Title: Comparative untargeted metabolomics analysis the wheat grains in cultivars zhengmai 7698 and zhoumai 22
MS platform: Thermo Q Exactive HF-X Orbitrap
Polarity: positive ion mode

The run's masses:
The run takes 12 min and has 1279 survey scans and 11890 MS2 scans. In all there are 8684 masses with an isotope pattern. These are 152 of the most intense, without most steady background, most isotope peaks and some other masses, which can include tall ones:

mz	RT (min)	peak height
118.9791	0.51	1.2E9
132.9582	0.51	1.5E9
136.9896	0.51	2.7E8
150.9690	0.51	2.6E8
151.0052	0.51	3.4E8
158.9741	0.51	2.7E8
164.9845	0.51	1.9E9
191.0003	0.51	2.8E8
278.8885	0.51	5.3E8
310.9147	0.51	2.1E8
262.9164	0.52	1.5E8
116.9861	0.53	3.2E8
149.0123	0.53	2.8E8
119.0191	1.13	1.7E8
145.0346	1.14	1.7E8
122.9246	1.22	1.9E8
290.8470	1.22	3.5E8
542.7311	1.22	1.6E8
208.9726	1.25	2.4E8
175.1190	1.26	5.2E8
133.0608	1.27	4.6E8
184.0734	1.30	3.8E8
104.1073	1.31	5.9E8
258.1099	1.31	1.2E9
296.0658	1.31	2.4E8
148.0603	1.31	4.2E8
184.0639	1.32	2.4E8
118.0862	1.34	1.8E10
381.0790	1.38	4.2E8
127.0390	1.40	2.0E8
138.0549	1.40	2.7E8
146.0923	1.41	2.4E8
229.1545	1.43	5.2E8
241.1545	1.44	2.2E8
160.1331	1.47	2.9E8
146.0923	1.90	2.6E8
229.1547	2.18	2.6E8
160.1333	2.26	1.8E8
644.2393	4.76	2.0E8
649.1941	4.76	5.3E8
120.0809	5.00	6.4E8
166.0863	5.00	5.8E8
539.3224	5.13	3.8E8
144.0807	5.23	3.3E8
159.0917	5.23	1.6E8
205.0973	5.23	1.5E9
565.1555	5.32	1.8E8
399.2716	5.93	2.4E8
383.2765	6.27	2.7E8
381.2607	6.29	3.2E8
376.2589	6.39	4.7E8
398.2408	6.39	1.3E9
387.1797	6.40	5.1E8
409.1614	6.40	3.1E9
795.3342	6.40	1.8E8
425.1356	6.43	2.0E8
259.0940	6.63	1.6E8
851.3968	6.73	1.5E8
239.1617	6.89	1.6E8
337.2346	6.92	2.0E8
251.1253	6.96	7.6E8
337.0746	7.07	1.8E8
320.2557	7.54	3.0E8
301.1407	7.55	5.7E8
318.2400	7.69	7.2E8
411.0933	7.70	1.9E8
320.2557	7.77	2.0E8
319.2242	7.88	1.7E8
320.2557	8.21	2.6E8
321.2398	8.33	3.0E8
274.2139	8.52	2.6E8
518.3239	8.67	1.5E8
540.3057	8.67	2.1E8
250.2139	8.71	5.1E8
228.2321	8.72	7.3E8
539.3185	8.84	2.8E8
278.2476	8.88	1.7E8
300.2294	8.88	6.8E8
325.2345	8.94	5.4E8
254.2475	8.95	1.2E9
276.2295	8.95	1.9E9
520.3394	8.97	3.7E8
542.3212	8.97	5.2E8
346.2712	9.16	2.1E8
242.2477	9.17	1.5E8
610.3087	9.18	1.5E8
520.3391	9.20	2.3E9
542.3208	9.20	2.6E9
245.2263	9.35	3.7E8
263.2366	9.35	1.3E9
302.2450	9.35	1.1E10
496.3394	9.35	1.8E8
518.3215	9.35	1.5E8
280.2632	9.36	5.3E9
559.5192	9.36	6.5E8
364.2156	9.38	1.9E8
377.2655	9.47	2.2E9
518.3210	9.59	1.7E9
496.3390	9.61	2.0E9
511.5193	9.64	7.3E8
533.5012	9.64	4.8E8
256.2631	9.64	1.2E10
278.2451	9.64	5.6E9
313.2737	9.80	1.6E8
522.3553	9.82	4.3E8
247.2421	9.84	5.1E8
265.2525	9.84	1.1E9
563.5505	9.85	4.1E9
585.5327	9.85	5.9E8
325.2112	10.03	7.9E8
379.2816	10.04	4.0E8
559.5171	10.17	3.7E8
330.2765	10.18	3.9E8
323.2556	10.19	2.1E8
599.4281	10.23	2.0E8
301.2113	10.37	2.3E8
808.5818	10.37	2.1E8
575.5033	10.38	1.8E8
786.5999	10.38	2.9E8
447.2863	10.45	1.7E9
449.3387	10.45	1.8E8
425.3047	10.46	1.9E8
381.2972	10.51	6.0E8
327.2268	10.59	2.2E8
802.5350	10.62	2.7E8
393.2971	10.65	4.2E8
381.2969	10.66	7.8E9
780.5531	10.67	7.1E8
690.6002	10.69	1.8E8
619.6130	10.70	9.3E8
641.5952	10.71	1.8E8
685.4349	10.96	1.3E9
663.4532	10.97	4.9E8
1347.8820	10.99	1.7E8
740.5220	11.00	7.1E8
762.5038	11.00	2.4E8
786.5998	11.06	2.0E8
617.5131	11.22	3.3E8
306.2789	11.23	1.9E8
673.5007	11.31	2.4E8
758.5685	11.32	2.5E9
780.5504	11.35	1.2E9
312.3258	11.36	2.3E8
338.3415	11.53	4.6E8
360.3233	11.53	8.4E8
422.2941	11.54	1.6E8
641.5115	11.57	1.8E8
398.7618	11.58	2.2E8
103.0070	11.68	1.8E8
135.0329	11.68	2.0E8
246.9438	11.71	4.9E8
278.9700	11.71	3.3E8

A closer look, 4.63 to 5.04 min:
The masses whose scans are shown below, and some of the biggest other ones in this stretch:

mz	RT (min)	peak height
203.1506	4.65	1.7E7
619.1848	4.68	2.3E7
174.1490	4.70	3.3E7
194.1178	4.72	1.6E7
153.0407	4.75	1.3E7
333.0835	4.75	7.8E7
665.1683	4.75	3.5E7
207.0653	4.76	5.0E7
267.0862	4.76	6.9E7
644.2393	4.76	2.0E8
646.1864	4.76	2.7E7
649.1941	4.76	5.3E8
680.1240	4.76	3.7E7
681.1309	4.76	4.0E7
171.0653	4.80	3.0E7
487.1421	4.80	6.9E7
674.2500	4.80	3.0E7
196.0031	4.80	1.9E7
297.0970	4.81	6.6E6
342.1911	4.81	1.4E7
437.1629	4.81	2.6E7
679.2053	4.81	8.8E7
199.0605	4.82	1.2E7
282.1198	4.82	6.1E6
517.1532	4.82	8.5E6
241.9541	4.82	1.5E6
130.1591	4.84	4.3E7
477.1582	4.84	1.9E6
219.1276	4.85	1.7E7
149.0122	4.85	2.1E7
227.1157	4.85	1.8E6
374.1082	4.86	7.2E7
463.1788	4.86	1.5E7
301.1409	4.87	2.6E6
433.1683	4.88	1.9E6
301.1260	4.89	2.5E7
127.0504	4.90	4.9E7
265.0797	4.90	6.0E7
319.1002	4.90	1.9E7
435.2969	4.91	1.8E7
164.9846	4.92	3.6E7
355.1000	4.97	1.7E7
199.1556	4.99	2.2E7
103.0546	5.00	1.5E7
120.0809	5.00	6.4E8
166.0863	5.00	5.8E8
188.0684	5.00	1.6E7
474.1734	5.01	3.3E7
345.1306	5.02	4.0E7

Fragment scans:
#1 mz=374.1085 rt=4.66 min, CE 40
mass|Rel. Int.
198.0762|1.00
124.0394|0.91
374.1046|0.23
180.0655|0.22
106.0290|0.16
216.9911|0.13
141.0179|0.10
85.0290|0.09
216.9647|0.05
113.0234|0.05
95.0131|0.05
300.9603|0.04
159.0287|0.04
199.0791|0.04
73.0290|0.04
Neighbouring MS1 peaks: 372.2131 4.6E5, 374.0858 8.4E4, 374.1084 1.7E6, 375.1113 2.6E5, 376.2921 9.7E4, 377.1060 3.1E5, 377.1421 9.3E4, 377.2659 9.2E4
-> Ion formula C15H20NO10+; adduct and structure open. Confidence 1.00. Class: Organooxygen compounds.

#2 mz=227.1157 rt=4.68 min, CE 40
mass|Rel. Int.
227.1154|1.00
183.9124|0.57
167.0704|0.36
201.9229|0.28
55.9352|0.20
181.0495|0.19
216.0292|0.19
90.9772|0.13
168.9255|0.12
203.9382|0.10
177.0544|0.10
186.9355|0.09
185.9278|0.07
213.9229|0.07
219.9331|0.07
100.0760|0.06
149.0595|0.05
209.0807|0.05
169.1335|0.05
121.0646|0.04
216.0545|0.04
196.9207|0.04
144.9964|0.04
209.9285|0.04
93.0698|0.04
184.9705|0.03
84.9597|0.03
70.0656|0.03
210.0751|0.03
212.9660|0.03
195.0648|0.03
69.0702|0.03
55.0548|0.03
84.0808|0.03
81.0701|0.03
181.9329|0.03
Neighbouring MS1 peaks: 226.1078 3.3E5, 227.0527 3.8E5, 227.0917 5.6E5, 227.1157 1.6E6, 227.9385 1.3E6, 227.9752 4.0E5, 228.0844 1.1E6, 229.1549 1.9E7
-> Ion formula C12H16N2NaO+; adduct and structure open. This ion alone may not settle the call. The spectrum may be mixed.

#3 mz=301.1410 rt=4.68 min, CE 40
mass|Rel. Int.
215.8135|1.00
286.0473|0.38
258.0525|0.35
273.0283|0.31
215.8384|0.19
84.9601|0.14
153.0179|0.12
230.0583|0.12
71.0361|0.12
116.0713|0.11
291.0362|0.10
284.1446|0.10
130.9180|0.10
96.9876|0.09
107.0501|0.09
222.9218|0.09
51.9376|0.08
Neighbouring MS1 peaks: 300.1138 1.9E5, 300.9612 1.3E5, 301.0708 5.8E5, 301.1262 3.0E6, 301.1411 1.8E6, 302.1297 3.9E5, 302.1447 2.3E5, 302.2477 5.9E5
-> Ion formula C16H22NaO4+; adduct and structure open. This ion alone may not settle the call. The spectrum may be mixed.

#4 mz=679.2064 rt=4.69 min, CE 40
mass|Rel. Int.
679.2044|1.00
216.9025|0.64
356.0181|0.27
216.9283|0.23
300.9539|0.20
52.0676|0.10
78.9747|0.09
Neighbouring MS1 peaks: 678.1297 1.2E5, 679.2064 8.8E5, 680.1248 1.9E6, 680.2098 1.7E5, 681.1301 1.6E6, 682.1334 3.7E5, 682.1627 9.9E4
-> Ion formula C26H40NaO19+; adduct and structure open. A better scan would help confirm this.

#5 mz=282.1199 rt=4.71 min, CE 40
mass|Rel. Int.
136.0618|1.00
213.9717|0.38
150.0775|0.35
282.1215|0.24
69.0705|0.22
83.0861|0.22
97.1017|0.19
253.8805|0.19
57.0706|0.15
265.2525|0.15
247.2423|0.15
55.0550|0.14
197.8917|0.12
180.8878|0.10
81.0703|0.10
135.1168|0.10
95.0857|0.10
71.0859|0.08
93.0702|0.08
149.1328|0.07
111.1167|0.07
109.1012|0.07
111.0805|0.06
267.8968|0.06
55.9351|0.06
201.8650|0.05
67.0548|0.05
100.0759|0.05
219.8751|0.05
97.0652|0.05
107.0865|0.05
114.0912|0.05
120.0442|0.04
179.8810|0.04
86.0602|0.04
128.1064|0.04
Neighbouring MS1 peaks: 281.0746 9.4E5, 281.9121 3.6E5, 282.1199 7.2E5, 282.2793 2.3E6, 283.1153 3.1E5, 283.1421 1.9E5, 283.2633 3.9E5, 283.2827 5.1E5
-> Tentative composition C11H16N5O4+. Confidence 0.86. The spectrum may be mixed.

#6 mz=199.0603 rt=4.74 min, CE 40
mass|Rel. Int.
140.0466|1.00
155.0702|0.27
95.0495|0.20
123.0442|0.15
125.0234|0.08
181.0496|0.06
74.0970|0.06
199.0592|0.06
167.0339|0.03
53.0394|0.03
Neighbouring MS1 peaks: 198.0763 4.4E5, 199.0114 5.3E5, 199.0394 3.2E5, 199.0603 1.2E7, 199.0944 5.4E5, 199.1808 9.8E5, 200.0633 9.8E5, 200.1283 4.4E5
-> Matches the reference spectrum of Syringic acid. Formula C9H10O5, ion [M+H]+, structure COc1cc(C(=O)O)cc(OC)c1O. A positional isomer or stereoisomer could give the same spectrum. Class: Benzenoids / Benzene and substituted derivatives.

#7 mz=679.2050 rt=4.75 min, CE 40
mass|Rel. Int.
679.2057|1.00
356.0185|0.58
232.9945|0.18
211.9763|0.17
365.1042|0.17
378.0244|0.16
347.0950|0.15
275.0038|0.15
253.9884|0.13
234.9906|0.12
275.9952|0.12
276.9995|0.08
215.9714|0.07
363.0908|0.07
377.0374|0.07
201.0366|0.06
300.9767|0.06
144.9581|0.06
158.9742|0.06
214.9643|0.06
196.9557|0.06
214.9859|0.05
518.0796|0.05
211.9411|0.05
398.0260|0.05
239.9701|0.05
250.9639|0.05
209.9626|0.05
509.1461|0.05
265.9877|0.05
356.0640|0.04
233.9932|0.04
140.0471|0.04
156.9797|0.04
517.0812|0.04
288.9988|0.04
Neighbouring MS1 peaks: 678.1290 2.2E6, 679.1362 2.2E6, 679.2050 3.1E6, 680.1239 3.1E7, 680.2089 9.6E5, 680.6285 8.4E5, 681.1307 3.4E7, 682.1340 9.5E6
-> Ion C26H40NaO19+, likely [M+Na]+ of C26H40O19; structure open. This ion alone may not settle the call. Confidence 0.93.

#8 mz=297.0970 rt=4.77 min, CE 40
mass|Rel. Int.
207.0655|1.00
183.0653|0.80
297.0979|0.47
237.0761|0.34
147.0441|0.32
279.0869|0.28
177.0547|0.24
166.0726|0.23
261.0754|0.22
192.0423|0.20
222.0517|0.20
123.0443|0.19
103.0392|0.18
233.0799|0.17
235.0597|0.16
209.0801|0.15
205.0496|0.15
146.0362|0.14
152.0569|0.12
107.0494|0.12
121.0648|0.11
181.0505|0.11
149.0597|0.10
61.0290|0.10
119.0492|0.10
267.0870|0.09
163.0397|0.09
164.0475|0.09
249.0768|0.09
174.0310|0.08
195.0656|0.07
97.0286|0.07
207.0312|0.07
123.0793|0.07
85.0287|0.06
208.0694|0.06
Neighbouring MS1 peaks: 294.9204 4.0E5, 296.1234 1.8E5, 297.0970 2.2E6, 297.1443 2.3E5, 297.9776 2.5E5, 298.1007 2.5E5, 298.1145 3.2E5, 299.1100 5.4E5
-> Tentative composition C14H17O7+. Confidence 0.81.

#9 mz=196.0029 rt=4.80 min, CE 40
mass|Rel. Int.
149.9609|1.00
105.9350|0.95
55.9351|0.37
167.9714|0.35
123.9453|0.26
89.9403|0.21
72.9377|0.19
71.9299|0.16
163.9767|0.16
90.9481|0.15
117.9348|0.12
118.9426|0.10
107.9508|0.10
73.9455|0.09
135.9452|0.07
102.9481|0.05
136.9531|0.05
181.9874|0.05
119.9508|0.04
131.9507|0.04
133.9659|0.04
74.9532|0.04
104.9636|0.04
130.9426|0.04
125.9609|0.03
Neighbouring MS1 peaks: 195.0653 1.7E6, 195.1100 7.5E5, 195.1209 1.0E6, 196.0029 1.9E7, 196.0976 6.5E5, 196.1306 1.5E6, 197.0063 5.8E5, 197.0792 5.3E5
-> Likely inorganic or metal-containing ion. Confidence 0.80.

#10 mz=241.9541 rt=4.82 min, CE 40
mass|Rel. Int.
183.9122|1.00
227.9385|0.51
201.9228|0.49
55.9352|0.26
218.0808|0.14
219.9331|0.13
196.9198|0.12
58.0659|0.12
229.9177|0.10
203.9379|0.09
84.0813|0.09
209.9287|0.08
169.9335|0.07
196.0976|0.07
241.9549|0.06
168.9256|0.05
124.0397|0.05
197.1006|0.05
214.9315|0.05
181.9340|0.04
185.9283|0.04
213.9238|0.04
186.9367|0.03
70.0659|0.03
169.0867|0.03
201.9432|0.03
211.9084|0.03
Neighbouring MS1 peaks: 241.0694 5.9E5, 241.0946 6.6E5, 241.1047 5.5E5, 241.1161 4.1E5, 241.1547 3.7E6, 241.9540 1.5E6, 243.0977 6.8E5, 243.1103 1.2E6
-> Likely inorganic or metal-containing ion. Confidence 0.80.

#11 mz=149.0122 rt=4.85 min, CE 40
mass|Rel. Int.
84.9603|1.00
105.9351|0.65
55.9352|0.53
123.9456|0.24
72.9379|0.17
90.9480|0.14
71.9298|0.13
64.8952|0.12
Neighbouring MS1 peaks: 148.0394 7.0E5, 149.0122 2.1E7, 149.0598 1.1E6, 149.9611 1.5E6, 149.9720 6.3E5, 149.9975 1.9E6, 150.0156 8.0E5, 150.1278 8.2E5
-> Likely inorganic or metal-containing ion. Confidence 0.80.

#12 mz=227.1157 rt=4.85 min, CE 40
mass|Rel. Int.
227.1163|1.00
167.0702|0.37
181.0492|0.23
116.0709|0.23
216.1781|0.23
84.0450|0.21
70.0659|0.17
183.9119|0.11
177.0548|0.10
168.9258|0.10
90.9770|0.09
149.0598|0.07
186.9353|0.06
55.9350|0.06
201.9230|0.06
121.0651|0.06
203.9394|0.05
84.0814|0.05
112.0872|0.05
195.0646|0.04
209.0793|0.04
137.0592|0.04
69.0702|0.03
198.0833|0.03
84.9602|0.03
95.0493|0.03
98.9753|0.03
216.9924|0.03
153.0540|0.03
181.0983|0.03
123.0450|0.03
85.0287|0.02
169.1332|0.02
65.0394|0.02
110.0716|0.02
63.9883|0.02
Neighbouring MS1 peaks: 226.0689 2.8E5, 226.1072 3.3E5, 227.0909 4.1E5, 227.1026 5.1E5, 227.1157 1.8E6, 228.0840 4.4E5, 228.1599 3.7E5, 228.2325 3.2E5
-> Likely inorganic or metal-containing ion. A better scan would help confirm this. Confidence 0.78.

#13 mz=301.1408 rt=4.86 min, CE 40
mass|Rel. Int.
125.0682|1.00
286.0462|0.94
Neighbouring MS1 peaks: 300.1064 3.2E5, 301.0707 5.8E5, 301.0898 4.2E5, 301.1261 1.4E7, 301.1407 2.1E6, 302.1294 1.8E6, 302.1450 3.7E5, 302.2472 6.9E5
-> Ion formula C16H22NaO4+; adduct and structure open. This ion alone may not settle the call. The spectrum may be mixed.

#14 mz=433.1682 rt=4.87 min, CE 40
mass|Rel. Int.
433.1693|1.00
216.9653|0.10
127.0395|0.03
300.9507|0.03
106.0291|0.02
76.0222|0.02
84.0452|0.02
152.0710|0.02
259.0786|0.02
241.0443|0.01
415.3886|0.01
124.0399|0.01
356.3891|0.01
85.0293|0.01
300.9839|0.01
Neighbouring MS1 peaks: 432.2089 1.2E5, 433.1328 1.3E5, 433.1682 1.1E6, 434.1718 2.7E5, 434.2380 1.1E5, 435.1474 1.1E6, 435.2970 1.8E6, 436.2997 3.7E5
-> Fragments with one fitting formula: 152.0710 C8H10NO2+, 127.0395 C6H7O3+, 124.0399 C6H6NO2+, 85.0293 C4H5O2+, 84.0452 C4H6NO+.

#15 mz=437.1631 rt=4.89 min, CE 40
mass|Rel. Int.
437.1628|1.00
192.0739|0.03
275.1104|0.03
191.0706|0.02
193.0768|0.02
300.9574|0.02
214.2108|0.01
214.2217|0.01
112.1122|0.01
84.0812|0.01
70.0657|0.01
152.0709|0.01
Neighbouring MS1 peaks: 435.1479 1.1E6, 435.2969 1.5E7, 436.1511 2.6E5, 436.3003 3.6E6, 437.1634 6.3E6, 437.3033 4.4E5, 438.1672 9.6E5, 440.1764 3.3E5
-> Precursor loses C6H10O5 to 275.1104. Fragments with one fitting formula: 152.0709 C8H10NO2+, 112.1122 C7H14N+, 84.0812 C5H10N+, 70.0657 C4H8N+.

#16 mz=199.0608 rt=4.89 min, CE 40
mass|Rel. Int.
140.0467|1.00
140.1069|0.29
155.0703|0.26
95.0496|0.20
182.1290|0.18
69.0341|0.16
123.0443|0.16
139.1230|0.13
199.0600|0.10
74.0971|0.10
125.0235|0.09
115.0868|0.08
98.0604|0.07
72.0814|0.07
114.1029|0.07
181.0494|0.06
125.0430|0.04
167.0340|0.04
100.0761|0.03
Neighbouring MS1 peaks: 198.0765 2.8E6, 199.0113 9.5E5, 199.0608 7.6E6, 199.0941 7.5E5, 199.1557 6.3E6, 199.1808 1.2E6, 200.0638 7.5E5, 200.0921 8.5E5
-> Tentative composition C9H11O5+. Confidence 0.80. The spectrum may be mixed.
Ranked candidates for C9H10O5 [M+H]+: Syringic acid, COc1cc(C(=O)O)cc(OC)c1O, p=0.10; 3-Hydroxy-4,5-dimethoxybenzoic acid, COc1cc(C(=O)O)cc(O)c1OC, p=0.03; something else, p=0.87

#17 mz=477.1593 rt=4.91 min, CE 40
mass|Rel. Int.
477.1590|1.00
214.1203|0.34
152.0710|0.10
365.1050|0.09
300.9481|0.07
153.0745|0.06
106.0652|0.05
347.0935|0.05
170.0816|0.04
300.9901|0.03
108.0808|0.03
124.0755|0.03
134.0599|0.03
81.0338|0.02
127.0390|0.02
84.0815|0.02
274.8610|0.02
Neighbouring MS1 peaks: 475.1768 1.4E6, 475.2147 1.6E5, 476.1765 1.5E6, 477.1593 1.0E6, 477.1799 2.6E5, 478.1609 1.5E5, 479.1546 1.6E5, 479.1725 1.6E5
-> Tentative composition C18H30NaO13+. A better scan would help confirm this. Confidence 0.69.

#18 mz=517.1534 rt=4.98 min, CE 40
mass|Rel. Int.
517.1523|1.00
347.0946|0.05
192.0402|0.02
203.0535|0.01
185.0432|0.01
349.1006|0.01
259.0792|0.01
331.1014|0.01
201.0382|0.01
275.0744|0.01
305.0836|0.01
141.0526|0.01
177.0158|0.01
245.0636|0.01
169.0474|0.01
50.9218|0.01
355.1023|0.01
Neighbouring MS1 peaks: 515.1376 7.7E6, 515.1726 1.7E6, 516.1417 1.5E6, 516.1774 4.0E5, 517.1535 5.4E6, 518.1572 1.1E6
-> Ion C20H30NaO14+, likely [M+Na]+ of C20H30O14; structure open. Confidence 0.93.

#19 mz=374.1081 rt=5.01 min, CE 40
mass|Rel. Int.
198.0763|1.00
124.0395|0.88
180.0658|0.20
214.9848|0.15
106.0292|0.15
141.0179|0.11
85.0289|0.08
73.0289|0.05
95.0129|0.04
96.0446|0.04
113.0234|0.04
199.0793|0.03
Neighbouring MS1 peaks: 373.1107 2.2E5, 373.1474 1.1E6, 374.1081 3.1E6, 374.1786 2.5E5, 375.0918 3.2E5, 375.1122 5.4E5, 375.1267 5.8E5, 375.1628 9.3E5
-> Ion formula C15H20NO10+; adduct and structure open. Confidence 1.00. Class: Organooxygen compounds.

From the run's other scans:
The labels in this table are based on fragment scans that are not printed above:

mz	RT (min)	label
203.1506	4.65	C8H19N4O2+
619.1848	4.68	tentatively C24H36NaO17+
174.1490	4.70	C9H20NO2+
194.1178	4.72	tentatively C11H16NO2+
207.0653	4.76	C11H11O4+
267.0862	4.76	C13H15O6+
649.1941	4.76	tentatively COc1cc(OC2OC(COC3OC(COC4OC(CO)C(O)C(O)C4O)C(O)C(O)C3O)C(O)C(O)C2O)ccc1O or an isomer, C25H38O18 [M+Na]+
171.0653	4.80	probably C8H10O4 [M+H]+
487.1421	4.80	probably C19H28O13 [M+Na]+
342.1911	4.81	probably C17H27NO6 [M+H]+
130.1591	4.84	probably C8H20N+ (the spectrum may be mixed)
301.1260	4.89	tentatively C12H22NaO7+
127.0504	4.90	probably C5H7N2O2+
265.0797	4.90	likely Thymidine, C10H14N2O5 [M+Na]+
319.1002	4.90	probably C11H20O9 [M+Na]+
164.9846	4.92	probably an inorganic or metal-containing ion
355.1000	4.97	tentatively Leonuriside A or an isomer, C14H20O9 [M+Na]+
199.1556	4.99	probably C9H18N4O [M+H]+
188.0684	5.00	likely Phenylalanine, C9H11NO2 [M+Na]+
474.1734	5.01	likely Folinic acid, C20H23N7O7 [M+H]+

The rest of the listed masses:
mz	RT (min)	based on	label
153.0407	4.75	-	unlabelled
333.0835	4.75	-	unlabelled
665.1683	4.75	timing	probably [M+K]+ of the molecule that gives 649.1941 (C25H38O18)
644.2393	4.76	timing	probably [M+NH4]+ of the molecule that gives 649.1941 (C25H38O18)
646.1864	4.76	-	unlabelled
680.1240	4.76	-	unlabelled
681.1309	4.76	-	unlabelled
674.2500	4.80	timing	probably [M+NH4]+ of the molecule that gives 679.2053 (C26H40O19)
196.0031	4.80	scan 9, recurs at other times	probably an inorganic or metal-containing ion (perhaps background, or a peak's tail)
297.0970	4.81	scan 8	tentatively C14H17O7+
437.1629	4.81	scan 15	unlabelled
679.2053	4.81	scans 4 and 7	probably C26H40O19 [M+Na]+
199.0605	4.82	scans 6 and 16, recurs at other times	putatively Syringic acid, C9H10O5 [M+H]+ (perhaps background, or a peak's tail)
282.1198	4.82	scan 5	tentatively C11H16N5O4+ (the spectrum may be mixed)
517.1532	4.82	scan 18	probably C20H30O14 [M+Na]+
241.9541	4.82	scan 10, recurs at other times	probably an inorganic or metal-containing ion (perhaps background, or a peak's tail)
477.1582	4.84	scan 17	tentatively C18H30NaO13+
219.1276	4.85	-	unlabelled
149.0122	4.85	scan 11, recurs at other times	probably an inorganic or metal-containing ion (perhaps background, or a peak's tail)
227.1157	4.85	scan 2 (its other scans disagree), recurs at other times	probably C12H16N2NaO+ (the spectrum may be mixed) (perhaps background, or a peak's tail)
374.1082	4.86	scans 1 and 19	C15H20NO10+
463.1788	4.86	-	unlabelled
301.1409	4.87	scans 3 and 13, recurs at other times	probably C16H22NaO4+ (the spectrum may be mixed) (perhaps background, or a peak's tail)
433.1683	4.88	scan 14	unlabelled
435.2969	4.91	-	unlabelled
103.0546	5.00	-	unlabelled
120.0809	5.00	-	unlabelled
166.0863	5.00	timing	probably [M+H]+ of the molecule that gives 188.0684 (likely Phenylalanine)
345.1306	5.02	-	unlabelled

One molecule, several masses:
- At 4.76 min, 3 masses probably come from one molecule, tentatively COc1cc(OC2OC(COC3OC(COC4OC(CO)C(O)C(O)C4O)C(O)C(O)C3O)C(O)C(O)C2O)ccc1O or an isomer (C25H38O18): 649.1941 [M+Na]+, 644.2393 [M+NH4]+ and 665.1683 [M+K]+.
- At 4.81 min, 2 masses probably come from one molecule, C26H40O19: 679.2053 [M+Na]+ and 674.2500 [M+NH4]+.
- At 5.00 min, 2 masses probably come from one molecule, likely Phenylalanine (C9H11NO2): 188.0684 [M+Na]+ and 166.0863 [M+H]+.